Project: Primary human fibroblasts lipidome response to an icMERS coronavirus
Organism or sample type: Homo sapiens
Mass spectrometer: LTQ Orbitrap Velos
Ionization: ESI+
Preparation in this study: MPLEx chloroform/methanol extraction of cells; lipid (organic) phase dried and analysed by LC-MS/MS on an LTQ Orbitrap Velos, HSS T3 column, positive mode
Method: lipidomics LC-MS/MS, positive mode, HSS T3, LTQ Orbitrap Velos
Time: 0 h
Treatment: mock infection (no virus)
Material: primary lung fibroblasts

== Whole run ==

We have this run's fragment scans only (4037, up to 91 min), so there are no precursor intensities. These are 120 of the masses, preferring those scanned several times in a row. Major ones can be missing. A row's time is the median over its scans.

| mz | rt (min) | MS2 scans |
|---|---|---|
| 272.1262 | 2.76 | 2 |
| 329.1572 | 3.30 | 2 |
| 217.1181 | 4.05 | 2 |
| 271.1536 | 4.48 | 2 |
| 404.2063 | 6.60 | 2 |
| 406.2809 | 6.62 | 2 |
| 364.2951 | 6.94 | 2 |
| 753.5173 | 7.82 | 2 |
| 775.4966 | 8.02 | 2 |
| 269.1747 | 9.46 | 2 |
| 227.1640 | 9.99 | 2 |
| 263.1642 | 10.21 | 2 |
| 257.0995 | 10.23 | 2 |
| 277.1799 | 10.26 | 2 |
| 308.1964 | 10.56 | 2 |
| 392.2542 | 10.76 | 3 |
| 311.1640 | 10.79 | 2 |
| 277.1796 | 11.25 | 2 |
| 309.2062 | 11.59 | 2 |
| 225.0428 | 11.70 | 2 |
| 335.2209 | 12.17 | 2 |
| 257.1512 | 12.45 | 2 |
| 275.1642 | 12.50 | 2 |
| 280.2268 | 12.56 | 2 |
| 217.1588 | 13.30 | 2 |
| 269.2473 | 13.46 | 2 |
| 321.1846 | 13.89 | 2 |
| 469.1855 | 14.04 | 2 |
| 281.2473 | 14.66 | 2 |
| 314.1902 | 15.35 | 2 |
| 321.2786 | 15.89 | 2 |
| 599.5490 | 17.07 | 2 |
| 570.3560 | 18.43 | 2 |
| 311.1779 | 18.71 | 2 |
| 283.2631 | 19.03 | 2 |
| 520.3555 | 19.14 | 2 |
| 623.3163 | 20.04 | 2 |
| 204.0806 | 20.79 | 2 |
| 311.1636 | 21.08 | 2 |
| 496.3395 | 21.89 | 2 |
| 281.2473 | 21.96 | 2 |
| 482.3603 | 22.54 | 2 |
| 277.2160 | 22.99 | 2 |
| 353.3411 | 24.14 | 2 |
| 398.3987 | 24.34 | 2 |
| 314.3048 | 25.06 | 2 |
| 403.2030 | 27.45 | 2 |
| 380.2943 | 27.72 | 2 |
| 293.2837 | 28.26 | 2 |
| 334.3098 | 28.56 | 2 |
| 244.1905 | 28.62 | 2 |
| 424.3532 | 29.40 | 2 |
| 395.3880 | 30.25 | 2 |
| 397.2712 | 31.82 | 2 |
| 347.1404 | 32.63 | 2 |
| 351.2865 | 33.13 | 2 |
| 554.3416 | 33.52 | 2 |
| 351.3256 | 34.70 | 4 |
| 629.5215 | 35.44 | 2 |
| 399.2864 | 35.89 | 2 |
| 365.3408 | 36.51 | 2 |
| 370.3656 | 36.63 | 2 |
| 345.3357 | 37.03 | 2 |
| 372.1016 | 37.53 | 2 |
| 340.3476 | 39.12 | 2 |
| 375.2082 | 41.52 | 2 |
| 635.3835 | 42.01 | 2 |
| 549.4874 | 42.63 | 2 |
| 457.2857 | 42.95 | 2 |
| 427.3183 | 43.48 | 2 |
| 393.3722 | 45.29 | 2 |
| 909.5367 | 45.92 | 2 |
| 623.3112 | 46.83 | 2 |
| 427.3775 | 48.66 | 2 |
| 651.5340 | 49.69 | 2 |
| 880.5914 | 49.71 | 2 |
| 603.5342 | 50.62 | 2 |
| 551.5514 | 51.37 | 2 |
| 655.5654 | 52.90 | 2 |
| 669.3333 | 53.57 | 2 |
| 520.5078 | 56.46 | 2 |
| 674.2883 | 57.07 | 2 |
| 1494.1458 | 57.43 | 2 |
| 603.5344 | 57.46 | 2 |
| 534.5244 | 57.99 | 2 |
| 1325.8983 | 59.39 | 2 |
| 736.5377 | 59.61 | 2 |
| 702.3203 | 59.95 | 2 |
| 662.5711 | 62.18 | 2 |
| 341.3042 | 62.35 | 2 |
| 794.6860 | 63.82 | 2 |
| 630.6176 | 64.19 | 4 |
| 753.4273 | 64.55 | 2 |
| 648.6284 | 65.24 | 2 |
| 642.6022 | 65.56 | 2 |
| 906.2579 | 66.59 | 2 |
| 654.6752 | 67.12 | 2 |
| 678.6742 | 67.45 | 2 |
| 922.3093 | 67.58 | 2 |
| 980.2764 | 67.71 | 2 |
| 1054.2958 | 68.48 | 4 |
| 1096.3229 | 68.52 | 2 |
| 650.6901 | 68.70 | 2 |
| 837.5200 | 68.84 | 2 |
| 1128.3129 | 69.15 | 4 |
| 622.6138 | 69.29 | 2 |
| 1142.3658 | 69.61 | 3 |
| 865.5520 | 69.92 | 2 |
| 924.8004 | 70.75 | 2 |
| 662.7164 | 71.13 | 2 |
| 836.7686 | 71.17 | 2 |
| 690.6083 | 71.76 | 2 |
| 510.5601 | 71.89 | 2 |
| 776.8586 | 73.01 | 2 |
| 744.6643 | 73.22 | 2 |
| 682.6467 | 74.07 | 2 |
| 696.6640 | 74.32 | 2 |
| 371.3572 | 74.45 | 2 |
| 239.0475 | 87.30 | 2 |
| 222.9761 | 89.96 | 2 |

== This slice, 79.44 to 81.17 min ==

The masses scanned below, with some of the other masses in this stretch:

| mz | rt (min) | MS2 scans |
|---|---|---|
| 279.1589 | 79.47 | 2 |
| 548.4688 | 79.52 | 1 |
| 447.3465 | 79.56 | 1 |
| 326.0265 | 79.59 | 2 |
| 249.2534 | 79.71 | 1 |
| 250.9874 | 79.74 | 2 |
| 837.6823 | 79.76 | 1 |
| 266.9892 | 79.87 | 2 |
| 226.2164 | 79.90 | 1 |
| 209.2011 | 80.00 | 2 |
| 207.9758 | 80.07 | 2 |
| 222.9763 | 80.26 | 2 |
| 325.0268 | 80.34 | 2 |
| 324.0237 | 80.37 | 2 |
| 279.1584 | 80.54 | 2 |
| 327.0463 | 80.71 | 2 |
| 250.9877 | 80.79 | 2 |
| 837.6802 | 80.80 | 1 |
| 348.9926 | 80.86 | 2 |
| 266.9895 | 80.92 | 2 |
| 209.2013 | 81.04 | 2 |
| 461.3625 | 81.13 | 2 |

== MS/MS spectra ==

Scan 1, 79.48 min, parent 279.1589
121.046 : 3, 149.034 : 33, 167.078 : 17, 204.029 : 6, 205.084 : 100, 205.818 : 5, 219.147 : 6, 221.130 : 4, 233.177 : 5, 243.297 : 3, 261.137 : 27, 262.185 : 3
Ion formula probably C16H23O4+.

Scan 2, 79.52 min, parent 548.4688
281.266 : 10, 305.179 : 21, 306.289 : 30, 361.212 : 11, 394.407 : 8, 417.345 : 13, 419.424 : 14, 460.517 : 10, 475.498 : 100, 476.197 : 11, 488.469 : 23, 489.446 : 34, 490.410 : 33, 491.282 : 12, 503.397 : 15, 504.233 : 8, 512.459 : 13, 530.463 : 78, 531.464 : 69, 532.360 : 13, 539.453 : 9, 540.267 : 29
Ion formula probably C34H62NO4+. A better scan would help confirm this.

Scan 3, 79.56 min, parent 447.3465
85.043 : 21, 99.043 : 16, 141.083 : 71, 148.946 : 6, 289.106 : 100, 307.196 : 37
Ion formula probably C28H47O4+. A better scan would help confirm this. Much of the strong signal is not assigned to this ion.

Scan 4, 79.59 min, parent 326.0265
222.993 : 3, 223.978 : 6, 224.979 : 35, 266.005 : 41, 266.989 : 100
Candidate ion formulas, none certain: C14H7F3NO5+ 0.33. Neutral losses: C2H4O2 to 266.005.

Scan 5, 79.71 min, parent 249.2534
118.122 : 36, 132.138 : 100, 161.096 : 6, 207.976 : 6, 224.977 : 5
Fragments with one fitting formula: 132.138 C7H18NO+, 118.122 C6H16NO+.

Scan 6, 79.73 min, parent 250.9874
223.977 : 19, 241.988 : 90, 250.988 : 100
Likely inorganic or metal-containing ion. A better scan would help confirm this.

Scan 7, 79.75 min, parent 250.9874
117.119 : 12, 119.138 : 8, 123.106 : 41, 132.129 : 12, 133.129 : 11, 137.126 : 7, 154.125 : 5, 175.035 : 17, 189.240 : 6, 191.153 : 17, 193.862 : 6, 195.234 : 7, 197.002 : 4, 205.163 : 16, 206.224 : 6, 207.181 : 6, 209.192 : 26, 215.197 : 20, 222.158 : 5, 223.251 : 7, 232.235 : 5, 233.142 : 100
Likely inorganic or metal-containing ion. A better scan would help confirm this.

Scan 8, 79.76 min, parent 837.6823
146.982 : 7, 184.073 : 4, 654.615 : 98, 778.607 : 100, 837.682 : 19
Likely the lipid SM 42:1;O2 (C47H95N2O6P, [M+Na]+).
Fragment ions: 837.682 C47H95N2NaO6P+ precursor; 778.607 C44H86NNaO6P+; 654.615 C42H81NNaO2+; 146.982 C2H5NaO4P+

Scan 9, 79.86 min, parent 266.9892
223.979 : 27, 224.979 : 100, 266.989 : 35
Likely inorganic or metal-containing ion.

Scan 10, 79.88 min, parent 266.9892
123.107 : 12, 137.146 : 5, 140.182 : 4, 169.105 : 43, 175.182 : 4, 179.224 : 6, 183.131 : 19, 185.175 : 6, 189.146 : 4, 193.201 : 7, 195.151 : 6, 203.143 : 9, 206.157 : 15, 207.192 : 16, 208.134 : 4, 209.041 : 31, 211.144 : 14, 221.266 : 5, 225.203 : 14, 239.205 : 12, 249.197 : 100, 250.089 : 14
Likely inorganic or metal-containing ion. A better scan would help confirm this.

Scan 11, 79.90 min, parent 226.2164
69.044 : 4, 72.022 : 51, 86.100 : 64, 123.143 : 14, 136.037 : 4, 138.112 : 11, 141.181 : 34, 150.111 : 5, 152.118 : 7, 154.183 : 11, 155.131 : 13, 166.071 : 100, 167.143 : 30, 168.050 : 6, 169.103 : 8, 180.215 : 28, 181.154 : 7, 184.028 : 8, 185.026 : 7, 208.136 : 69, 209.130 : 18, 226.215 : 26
Ion formula probably C14H28NO+. A better scan would help confirm this. Much of the strong signal is not assigned to this ion.

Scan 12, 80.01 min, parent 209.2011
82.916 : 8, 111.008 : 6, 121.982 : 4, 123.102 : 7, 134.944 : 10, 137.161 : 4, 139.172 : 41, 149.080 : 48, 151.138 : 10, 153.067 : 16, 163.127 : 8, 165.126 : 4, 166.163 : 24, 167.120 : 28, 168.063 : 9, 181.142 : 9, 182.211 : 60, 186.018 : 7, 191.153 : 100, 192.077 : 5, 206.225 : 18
The ion is C13H25N2+. A better scan would help confirm this. Much of the strong signal is not assigned to this ion.

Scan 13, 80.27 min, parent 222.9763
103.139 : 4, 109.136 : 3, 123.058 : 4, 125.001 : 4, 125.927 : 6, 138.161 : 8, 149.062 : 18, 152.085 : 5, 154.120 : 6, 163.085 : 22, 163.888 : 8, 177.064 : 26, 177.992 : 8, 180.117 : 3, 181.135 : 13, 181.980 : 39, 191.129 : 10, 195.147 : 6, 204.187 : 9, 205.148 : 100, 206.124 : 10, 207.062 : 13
Likely inorganic or metal-containing ion. A better scan would help confirm this.

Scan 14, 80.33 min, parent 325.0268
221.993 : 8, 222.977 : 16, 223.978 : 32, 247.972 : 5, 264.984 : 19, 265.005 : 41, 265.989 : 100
Likely metal adduct ion.

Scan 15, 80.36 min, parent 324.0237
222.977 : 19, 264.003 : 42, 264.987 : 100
Candidate ion formulas, none certain: C11H12NNaO7P+ 0.25; C6H16NO10P2+ 0.09. Neutral losses: C2H4O2 to 264.003.

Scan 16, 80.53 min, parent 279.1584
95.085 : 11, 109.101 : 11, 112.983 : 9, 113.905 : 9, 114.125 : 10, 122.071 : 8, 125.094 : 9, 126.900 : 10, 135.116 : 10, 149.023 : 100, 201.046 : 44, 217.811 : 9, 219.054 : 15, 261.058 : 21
Ion C16H23O4+, likely [M+H]+ of C16H22O4; structure open. Likely class: Benzene and substituted derivatives.
Chance of each structure for C16H22O4 [M+H]+: Dibutyl phthalate, CCCCOC(=O)c1ccccc1C(=O)OCCCC (0.19); Diisobutyl phthalate, CC(C)COC(=O)c1ccccc1C(=O)OCC(C)C (0.05); Octyl hydrogen phthalate, CCCCCCCCOC(=O)c1ccccc1C(=O)O (0.04); other (0.72)
Fragment ions: 149.023 C8H5O3+; 135.116 C10H15+; 109.101 C8H13+; 95.085 C7H11+

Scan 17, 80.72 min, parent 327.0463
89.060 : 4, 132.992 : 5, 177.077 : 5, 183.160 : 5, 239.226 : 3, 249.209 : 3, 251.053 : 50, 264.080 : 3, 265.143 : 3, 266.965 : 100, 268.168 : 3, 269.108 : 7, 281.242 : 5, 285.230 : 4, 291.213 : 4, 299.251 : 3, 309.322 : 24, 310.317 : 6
Candidate ion formulas, none certain: C13H15N2O4S2+ 0.09.

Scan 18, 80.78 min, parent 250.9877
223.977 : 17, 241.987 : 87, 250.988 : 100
Likely inorganic or metal-containing ion. A better scan would help confirm this.

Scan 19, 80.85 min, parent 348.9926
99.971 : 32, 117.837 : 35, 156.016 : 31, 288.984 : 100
Likely inorganic or metal-containing ion.

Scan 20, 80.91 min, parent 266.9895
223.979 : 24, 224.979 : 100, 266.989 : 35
Likely inorganic or metal-containing ion.

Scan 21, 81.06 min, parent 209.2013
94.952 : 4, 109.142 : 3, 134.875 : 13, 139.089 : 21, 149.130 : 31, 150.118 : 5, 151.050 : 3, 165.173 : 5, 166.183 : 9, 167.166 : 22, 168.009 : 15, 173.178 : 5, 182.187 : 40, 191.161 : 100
The ion is C13H25N2+. A better scan would help confirm this. Much of the strong signal is not assigned to this ion.

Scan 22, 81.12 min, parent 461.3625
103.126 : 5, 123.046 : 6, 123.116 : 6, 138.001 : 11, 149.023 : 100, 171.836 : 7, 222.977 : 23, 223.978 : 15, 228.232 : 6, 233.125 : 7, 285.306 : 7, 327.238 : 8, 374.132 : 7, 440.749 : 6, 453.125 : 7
Ion formula probably C29H49O4+. This ion alone may not settle the call.
Fragment ions: 149.023 C8H5O3+; 123.116 C9H15+

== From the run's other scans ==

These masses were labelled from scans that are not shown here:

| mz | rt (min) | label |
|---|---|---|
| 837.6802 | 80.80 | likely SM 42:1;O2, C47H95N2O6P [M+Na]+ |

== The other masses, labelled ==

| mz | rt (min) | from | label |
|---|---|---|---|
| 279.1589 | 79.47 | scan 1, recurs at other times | tentatively C16H23O4+ (perhaps background, or a peak's tail) |
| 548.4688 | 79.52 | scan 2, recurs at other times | tentatively C34H62NO4+ (perhaps background, or a peak's tail) |
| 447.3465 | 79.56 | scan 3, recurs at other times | tentatively C28H47O4+ (the spectrum may be mixed) (perhaps background, or a peak's tail) |
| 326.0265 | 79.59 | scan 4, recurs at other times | no label (perhaps background, or a peak's tail) |
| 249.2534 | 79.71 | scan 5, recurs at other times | no label (perhaps background, or a peak's tail) |
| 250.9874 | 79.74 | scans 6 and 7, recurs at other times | probably an inorganic or metal-containing ion (perhaps background, or a peak's tail) |
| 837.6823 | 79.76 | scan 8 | likely SM 42:1;O2, C47H95N2O6P [M+Na]+ |
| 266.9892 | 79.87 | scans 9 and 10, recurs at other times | probably an inorganic or metal-containing ion (perhaps background, or a peak's tail) |
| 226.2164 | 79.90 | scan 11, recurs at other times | tentatively C14H28NO+ (the spectrum may be mixed) (perhaps background, or a peak's tail) |
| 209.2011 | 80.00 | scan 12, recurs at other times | probably C13H25N2+ (the spectrum may be mixed) (perhaps background, or a peak's tail) |
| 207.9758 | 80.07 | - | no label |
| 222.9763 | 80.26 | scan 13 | probably an inorganic or metal-containing ion |
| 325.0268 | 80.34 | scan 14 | probably a metal adduct ion |
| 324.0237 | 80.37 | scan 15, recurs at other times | no label (perhaps background, or a peak's tail) |
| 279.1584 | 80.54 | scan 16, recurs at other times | probably C16H22O4 [M+H]+ (perhaps background, or a peak's tail) |
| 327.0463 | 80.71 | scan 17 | no label |
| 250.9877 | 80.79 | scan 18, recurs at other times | probably an inorganic or metal-containing ion (perhaps background, or a peak's tail) |
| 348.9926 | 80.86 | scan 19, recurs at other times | probably an inorganic or metal-containing ion (perhaps background, or a peak's tail) |
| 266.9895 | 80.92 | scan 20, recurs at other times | probably an inorganic or metal-containing ion (perhaps background, or a peak's tail) |
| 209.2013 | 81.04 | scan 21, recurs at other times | probably C13H25N2+ (the spectrum may be mixed) (perhaps background, or a peak's tail) |
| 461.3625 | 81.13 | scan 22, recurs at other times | tentatively C29H49O4+ (perhaps background, or a peak's tail) |